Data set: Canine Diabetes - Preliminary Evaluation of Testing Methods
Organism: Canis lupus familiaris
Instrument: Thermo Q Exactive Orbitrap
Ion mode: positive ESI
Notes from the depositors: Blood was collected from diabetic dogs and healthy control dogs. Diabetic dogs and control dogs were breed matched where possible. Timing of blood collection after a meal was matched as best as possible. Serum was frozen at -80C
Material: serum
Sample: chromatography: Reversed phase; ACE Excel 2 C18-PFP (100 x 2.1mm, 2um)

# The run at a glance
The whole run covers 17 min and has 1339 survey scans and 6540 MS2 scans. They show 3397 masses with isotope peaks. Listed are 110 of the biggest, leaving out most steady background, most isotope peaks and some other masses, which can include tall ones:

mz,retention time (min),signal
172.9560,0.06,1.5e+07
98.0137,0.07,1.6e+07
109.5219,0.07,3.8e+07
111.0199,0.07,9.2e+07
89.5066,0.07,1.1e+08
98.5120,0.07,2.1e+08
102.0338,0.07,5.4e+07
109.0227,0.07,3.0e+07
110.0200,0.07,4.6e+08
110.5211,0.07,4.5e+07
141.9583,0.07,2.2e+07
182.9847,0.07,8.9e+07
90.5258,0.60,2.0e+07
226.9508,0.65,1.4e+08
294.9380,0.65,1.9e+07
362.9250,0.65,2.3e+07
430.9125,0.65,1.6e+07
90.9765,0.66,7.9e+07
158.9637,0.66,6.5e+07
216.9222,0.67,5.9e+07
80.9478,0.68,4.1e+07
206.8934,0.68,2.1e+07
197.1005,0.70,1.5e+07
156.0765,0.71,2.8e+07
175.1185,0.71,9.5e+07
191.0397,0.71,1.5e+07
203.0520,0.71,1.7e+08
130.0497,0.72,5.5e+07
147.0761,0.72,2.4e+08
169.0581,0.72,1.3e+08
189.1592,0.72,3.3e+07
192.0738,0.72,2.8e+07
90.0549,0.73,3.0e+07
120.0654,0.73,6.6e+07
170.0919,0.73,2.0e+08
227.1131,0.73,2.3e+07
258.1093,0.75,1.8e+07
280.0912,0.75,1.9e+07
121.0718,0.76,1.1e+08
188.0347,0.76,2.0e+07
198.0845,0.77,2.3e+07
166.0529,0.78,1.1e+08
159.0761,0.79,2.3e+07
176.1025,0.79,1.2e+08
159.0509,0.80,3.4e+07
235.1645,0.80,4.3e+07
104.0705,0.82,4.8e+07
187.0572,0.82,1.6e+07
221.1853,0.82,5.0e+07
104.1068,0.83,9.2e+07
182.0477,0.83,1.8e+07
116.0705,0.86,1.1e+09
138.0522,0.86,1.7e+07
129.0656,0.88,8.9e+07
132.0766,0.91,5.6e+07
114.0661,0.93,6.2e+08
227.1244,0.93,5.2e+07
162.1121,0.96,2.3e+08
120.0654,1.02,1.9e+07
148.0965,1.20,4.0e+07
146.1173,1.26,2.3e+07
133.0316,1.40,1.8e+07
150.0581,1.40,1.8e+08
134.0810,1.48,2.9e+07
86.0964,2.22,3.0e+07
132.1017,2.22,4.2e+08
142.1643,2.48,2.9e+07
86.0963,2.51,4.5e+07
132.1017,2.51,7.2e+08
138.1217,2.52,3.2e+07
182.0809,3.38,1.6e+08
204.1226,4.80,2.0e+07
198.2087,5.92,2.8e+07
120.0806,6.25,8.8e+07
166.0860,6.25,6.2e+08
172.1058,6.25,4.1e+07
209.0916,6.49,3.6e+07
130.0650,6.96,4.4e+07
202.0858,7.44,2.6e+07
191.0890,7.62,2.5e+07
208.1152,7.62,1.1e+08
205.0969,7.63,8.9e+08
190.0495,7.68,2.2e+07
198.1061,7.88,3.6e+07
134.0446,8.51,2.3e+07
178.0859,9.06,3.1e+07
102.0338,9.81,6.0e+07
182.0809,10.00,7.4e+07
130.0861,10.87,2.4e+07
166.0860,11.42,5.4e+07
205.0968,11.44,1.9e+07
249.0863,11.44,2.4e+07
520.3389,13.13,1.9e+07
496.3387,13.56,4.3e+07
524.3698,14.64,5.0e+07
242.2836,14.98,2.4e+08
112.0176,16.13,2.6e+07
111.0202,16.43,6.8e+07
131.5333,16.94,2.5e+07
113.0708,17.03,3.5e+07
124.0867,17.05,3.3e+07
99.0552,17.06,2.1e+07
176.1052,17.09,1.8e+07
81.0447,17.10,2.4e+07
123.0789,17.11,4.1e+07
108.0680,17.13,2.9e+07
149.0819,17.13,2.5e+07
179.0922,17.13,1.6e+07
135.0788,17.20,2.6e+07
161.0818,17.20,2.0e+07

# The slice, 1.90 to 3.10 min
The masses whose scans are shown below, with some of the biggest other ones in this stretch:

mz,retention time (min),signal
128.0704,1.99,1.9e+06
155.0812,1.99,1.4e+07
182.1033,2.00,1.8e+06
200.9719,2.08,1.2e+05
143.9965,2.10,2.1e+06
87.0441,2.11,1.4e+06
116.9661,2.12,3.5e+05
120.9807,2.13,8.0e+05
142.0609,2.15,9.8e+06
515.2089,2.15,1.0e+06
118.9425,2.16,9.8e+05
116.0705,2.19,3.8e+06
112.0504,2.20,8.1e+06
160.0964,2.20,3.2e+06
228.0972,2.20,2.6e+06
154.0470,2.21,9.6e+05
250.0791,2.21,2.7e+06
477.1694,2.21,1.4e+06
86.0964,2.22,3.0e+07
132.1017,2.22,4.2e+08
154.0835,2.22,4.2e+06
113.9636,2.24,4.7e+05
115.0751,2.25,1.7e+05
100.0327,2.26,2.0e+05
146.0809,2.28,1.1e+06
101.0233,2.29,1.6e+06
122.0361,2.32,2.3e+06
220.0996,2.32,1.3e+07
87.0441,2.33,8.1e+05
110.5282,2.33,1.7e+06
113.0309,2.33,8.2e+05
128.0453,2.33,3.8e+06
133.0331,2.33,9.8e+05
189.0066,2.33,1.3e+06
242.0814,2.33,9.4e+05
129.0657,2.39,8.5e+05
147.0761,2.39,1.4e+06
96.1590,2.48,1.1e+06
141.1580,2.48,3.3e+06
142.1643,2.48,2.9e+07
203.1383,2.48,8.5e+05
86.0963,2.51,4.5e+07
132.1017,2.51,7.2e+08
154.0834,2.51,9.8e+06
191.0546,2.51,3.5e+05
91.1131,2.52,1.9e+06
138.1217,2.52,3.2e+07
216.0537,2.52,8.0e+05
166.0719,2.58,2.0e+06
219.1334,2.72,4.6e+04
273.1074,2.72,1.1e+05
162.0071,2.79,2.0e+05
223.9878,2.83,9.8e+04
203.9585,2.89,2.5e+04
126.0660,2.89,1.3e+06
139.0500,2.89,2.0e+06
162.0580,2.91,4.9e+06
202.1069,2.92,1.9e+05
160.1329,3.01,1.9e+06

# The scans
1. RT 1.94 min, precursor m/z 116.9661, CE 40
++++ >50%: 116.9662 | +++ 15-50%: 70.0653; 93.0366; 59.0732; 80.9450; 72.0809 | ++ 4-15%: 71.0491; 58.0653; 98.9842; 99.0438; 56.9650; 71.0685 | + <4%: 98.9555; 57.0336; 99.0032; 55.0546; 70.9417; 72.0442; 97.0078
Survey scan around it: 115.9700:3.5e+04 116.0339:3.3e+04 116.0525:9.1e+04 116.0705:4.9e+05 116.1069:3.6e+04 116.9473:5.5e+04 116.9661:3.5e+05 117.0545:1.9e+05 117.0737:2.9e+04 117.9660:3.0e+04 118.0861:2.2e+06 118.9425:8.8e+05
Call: Mass differences fit 2 H2O to 80.9450. The spectrum may be mixed.

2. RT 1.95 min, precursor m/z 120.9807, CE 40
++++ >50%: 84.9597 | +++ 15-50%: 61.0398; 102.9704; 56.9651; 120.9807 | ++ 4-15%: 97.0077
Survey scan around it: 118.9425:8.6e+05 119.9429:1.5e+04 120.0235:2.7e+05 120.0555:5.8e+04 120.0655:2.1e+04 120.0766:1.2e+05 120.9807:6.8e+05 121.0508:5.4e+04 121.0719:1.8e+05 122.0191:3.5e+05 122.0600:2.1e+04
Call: Reads as inorganic or metal-containing ion.

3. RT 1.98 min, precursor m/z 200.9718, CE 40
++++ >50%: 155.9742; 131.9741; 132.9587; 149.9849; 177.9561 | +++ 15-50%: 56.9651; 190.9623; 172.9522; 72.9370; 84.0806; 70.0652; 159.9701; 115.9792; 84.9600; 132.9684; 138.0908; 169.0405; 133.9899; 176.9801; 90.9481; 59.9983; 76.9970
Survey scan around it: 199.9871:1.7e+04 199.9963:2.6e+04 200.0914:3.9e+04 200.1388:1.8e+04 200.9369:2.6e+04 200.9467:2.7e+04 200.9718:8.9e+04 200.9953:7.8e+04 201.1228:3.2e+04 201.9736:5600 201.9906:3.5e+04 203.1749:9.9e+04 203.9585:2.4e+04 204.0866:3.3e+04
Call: Reads as inorganic or metal-containing ion. The spectrum may be mixed.

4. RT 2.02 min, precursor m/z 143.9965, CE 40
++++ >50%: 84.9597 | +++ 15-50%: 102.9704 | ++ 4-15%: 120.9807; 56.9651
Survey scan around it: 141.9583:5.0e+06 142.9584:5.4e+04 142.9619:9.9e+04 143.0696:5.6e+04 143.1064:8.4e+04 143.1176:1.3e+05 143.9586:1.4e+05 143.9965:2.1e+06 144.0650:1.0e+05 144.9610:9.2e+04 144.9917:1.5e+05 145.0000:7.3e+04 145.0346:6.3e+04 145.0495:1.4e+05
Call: Reads as inorganic or metal-containing ion.

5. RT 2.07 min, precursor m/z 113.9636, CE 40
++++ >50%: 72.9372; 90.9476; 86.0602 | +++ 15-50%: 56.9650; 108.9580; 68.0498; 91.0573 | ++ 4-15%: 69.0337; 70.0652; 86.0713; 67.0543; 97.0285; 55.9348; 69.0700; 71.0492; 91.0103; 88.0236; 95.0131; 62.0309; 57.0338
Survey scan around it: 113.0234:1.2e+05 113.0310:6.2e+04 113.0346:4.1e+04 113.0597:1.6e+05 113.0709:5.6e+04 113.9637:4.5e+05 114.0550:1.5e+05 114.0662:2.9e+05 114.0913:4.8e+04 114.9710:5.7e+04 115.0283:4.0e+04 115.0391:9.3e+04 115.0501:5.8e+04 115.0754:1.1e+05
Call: Probably not a sample metabolite as such: iron adduct ion, FeC2H4NO+. The spectrum may be mixed.

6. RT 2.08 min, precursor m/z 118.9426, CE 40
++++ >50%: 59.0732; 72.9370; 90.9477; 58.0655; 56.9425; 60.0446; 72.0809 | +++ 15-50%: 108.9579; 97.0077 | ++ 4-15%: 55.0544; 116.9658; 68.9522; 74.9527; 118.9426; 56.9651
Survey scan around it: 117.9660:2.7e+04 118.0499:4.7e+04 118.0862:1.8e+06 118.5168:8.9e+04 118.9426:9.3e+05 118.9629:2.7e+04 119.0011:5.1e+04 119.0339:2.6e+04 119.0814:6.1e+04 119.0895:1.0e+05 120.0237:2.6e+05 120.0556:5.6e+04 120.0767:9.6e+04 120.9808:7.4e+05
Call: Probably not a sample metabolite as such: iron adduct ion, FeCH3O3+.

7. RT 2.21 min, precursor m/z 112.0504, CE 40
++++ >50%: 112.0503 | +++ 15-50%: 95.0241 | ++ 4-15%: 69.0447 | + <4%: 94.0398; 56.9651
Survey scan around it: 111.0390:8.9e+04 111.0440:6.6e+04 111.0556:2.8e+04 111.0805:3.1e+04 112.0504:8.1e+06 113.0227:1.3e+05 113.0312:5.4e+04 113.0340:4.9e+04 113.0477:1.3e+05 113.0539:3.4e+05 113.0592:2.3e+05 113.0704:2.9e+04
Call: Ion formula C4H6N3O+; adduct and structure open. Class: Diazines. Possibly formed in the source.
Peak formulas, by exact mass:
m/z 69.0447 C3H5N2+ (HNCO lost)
m/z 94.0398 C4H4N3+ (H2O lost)
m/z 95.0241 C4H3N2O+ (NH3 lost)
m/z 112.0503 C4H6N3O+ precursor

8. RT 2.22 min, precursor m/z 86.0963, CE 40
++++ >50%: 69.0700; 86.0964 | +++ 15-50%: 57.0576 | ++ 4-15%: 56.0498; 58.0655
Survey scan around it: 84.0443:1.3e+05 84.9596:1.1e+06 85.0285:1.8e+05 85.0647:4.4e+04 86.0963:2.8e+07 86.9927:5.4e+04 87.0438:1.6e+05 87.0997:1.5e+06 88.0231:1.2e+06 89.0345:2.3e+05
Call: Ion formula C5H12N+; adduct and structure open.
Peak formulas, by exact mass:
m/z 56.0498 C3H6N+ (C2H6 lost)
m/z 58.0655 C3H8N+ (C2H4 lost)
m/z 69.0700 C5H9+ (NH3 lost)
m/z 86.0964 C5H12N+ precursor

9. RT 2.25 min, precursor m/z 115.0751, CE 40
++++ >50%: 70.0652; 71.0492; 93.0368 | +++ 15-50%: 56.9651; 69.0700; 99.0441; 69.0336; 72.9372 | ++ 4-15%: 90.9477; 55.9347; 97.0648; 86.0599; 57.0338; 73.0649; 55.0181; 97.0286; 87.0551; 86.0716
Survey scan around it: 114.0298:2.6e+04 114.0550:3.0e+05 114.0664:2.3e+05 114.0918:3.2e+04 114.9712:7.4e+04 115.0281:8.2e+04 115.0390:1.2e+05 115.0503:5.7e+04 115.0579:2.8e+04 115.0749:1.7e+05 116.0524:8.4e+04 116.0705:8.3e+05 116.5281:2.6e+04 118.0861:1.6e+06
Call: Mass differences fit CH2O2 to 69.0700. The spectrum may be mixed.

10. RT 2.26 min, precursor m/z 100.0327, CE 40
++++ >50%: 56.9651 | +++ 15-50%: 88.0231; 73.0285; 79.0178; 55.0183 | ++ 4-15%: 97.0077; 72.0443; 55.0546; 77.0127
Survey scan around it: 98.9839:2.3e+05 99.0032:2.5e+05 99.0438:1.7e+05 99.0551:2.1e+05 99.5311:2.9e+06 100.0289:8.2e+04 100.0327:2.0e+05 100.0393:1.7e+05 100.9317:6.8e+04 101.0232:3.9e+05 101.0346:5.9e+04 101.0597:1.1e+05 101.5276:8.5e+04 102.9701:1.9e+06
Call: Unknown. The spectrum may be mixed.

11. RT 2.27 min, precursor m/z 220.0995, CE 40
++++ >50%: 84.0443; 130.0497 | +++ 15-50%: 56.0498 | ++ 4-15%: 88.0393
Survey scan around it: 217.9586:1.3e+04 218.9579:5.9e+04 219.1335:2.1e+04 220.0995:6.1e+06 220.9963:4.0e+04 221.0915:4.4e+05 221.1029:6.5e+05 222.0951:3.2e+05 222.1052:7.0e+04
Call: Ion formula C9H18NO3S+; adduct and structure open. Class: Carboxylic acids and derivatives.
Ranked candidates:
CCC[S+](C)CC(NC(C)=O)C(=O)O as [M]+ (in silico): 0.09
2-acetamido-3-butan-2-ylsulfanylpropanoic acid, CCC(C)SCC(NC(C)=O)C(=O)O as [M+H]+: 0.06
2-acetamido-3-butylsulfanylpropanoic acid, CCCCSCC(NC(C)=O)C(=O)O as [M+H]+: 0.05
CC[S+](CC)CC(NC(C)=O)C(=O)O as [M]+ (in silico): 0.04
other: 0.76
Peak formulas, by exact mass:
m/z 56.0498 C3H6N+
m/z 84.0443 C4H6NO+
m/z 88.0393 C3H6NO2+
m/z 130.0497 C5H8NO3+ (C4H10S lost)

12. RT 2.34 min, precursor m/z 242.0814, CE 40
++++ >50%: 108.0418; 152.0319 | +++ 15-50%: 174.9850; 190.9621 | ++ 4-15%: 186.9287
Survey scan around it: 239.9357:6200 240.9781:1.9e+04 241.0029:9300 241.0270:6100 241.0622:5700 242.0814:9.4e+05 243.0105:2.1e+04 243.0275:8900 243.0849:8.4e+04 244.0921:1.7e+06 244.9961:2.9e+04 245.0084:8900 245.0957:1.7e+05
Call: Ion formula C9H17NNaO3S+; adduct and structure open. Another ion of the same compound would help confirm this.
Peak formulas, by exact mass:
m/z 108.0418 C4H7NNaO+
m/z 152.0319 C5H7NNaO3+ (C4H10S lost)

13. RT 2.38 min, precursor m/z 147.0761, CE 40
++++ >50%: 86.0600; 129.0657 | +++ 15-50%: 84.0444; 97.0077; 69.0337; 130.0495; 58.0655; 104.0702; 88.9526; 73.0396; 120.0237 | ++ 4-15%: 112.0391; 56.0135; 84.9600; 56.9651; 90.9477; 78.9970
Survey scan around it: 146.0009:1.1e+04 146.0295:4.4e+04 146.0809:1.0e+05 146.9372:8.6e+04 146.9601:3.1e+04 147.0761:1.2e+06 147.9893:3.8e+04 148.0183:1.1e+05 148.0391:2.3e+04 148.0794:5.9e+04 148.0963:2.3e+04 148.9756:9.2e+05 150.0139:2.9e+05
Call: [M+H]+ of C5H10N2O3. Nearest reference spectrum beta-Ureidoisobutyric acid, CC(CNC(N)=O)C(=O)O; the fit is partial, so an isomer is as likely. Belongs to Organic acids and derivatives / Organic carbonic acids and derivatives.
Peak formulas, by exact mass:
m/z 56.0135 C2H2NO+ (C3H9NO2 lost)
m/z 58.0655 C3H8N+ (C2H3NO3 lost)
m/z 69.0337 C4H5O+ (CH6N2O2 lost)
m/z 73.0396 C2H5N2O+ (C3H6O2 lost)
m/z 84.0444 C4H6NO+ (CH5NO2 lost)
m/z 86.0600 C4H8NO+ (CH3NO2 lost)
m/z 104.0702 C4H10NO2+ (HNCO lost)
m/z 112.0391 C5H6NO2+ (H2O + NH3 lost)
m/z 129.0657 C5H9N2O2+ (H2O lost)

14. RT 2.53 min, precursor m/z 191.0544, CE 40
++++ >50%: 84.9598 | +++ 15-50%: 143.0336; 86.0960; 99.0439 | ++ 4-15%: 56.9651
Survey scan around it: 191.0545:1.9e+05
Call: No confident match or formula.

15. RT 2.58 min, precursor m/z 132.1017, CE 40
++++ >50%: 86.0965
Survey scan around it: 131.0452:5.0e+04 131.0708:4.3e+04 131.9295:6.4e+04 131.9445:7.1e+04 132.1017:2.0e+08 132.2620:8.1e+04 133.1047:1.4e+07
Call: Ion C6H14NO2+, likely [M+H]+ of C6H13NO2; structure open. Class: Carboxylic acids and derivatives.
Ranked candidates for C6H13NO2 [M+H]+:
Leucine, CC(C)CC(N)C(=O)O: 0.50
Isoleucine, CCC(C)C(N)C(=O)O: 0.06
other: 0.44
Peak formulas, by exact mass:
m/z 86.0965 C5H12N+ (CH2O2 lost)

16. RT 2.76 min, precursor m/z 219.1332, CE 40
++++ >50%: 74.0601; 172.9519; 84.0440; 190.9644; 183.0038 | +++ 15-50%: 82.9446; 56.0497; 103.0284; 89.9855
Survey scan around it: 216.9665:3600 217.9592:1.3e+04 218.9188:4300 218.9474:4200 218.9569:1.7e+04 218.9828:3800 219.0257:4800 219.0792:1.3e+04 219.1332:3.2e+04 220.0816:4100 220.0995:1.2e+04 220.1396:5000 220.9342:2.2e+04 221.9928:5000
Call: Best ion formula, uncertain: C9H19N2O4+. Much of the strong signal is not assigned to this ion. The spectrum may be mixed.

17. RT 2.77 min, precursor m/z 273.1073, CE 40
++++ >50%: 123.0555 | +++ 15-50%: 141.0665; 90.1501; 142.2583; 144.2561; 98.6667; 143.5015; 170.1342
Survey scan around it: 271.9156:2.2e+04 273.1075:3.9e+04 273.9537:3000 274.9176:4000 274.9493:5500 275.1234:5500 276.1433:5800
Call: Ion formula C11H17N2O6+; adduct and structure open.
Ranked candidates for C11H16N2O6 [M+H]+:
CCc1cn(C2OC(CO)C(O)C2O)c(=O)[nH]c1=O: 0.12
COc1nc(=O)c(C)cn1C1OC(CO)C(O)C1O: 0.05
Cc1c(C)n(C2OC(CO)C(O)C2O)c(=O)[nH]c1=O: 0.05
other: 0.78
Peak formulas, by exact mass:
m/z 123.0555 C6H7N2O+
m/z 141.0665 C6H9N2O2+

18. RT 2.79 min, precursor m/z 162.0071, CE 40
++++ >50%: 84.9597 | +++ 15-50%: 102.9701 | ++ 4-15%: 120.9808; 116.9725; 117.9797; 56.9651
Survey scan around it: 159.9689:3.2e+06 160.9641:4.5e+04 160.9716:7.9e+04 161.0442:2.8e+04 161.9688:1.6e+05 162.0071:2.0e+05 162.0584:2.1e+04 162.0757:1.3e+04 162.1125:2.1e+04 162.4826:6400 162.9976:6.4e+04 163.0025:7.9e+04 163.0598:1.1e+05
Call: Reads as inorganic or metal-containing ion. The spectrum may be mixed.

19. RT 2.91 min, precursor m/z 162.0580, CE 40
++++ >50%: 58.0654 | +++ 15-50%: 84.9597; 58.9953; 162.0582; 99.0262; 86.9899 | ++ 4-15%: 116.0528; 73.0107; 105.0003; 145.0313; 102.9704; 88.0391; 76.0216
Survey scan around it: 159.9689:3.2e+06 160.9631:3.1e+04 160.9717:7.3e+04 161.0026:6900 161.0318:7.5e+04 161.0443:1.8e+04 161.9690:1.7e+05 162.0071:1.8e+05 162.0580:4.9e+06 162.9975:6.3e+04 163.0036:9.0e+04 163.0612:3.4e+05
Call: Ion C6H12NO2S+, likely [M+H]+ of C6H11NO2S; structure open. Class: Carboxylic acids and derivatives.
Ranked candidates for C6H11NO2S [M+H]+:
2-ethyl-1,3-thiazolidine-4-carboxylic acid, CCC1NC(C(=O)O)CS1: 0.21
CC1(C)NC(C(=O)O)CS1: 0.20
other: 0.59
Peak formulas, by exact mass:
m/z 58.0654 C3H8N+
m/z 58.9953 C2H3S+
m/z 73.0107 C3H5S+ (C3H7NO2 lost)
m/z 76.0216 C2H6NS+ (C4H6O2 lost)
m/z 86.9899 C3H3OS+ (C3H9NO lost)
m/z 88.0391 C3H6NO2+ (C3H6S lost)
m/z 99.0262 C5H7S+ (CH5NO2 lost)
m/z 105.0003 C3H5O2S+ (C3H7N lost)
m/z 116.0528 C5H10NS+ (CH2O2 lost)
m/z 145.0313 C6H9O2S+ (NH3 lost)
m/z 162.0582 C6H12NO2S+ precursor

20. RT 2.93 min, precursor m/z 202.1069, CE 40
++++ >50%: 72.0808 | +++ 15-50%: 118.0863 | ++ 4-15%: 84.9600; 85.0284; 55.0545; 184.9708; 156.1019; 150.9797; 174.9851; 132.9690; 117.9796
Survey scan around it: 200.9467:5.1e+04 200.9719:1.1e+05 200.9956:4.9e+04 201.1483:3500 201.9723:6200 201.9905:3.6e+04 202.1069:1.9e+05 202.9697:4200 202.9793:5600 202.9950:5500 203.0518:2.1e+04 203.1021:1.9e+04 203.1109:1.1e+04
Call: Ion C9H16NO4+, likely [M+H]+ of C9H15NO4; structure open. Class: Carboxylic acids and derivatives.
Ranked candidates for C9H15NO4 [M+H]+:
3-methyl-2-(3-oxobutanoylamino)butanoic acid, CC(=O)CC(=O)NC(C(=O)O)C(C)C: 0.27
4-[(2S)-2-amino-3-methylbutanoyl]oxybut-2-enoic acid, CC(C)C(N)C(=O)OCC=CC(=O)O: 0.11
other: 0.62
Peak formulas, by exact mass:
m/z 55.0545 C4H7+
m/z 72.0808 C4H10N+
m/z 85.0284 C4H5O2+
m/z 118.0863 C5H12NO2+ (C4H4O2 lost)
m/z 156.1019 C8H14NO2+ (CH2O2 lost)

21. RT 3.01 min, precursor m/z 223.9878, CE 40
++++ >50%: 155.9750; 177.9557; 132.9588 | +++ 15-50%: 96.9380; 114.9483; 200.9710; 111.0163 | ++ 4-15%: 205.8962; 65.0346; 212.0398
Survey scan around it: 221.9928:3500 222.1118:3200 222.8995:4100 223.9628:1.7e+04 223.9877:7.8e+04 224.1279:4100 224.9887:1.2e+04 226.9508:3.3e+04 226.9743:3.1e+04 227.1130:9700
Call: Reads as inorganic or metal-containing ion.

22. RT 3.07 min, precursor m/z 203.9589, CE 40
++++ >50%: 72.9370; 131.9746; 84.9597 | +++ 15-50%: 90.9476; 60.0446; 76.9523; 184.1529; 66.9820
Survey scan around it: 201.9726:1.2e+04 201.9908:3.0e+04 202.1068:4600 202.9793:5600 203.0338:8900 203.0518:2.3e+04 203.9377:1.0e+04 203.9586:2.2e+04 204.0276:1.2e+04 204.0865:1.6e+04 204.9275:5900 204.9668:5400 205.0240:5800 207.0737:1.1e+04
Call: Reads as inorganic or metal-containing ion. The spectrum may be mixed.

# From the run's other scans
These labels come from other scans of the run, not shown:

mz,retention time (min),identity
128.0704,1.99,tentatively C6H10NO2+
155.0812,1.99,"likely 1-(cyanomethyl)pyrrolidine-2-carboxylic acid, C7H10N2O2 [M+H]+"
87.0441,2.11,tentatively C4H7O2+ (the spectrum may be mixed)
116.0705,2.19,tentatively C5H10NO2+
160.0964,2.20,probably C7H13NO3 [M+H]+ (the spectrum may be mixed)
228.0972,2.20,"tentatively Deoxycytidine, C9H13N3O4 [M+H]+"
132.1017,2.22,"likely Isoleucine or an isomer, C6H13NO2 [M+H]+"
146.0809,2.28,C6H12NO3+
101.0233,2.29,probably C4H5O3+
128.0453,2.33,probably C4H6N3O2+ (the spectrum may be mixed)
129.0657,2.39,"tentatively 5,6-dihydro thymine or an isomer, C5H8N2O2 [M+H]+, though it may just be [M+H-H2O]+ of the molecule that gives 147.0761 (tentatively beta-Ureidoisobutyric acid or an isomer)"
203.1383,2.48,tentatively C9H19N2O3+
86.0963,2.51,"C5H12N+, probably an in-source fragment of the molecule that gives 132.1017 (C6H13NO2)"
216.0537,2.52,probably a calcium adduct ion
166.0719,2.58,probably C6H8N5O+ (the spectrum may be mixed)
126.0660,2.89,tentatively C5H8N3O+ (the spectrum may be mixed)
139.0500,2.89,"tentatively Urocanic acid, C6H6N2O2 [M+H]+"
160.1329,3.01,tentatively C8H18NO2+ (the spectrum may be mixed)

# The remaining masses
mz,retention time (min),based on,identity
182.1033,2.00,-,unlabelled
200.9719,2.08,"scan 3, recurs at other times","probably an inorganic or metal-containing ion (perhaps background, or a peak's tail)"
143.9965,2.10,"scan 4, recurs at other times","probably an inorganic or metal-containing ion (perhaps background, or a peak's tail)"
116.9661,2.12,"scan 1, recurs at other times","unlabelled (perhaps background, or a peak's tail)"
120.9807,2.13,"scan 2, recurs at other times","probably an inorganic or metal-containing ion (perhaps background, or a peak's tail)"
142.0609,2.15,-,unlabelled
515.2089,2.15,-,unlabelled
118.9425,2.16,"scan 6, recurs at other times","probably an iron adduct ion (perhaps background, or a peak's tail)"
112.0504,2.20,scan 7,C4H6N3O+
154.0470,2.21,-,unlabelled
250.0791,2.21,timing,probably [M+Na]+ of the molecule that gives 228.0972 (tentatively Deoxycytidine)
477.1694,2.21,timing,probably [2M+Na]+ of the molecule that gives 228.0972 (tentatively Deoxycytidine)
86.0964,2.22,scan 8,C5H12N+
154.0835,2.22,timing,probably [M+Na]+ of the molecule that gives 132.1017 (likely Isoleucine or an isomer)
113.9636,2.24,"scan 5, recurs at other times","probably an iron adduct ion (perhaps background, or a peak's tail)"
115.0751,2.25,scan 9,unlabelled
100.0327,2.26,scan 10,unlabelled
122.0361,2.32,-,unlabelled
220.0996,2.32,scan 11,C9H18NO3S+
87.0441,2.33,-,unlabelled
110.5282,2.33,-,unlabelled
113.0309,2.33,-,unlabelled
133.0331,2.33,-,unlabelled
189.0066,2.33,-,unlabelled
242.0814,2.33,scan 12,probably C9H17NNaO3S+
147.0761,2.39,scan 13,"tentatively beta-Ureidoisobutyric acid or an isomer, C5H10N2O3 [M+H]+"
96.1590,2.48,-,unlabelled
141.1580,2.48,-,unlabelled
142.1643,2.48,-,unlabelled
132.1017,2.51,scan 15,probably C6H13NO2 [M+H]+
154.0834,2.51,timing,probably [M+Na]+ of the molecule that gives 132.1017 (C6H13NO2)
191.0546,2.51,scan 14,unlabelled
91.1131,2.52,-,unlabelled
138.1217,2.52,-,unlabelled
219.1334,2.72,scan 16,tentatively C9H19N2O4+ (the spectrum may be mixed)
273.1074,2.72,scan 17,C11H17N2O6+
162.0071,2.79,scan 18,probably an inorganic or metal-containing ion
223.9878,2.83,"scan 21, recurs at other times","probably an inorganic or metal-containing ion (perhaps background, or a peak's tail)"
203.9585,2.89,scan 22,probably an inorganic or metal-containing ion
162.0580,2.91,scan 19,probably C6H11NO2S [M+H]+
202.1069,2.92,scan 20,probably C9H15NO4 [M+H]+

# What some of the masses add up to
- At 2.20 min, 3 masses probably come from one molecule, tentatively Deoxycytidine (C9H13N3O4): 228.0972 [M+H]+, 250.0791 [M+Na]+ and 477.1694 [2M+Na]+.
- At 2.22 min, 2 masses probably come from one molecule, likely Isoleucine or an isomer (C6H13NO2): 132.1017 [M+H]+ and 154.0835 [M+Na]+.
- At 2.51 min, 3 masses probably come from one molecule, C6H13NO2: 132.1017 [M+H]+, 154.0834 [M+Na]+ and 86.0963 fragment.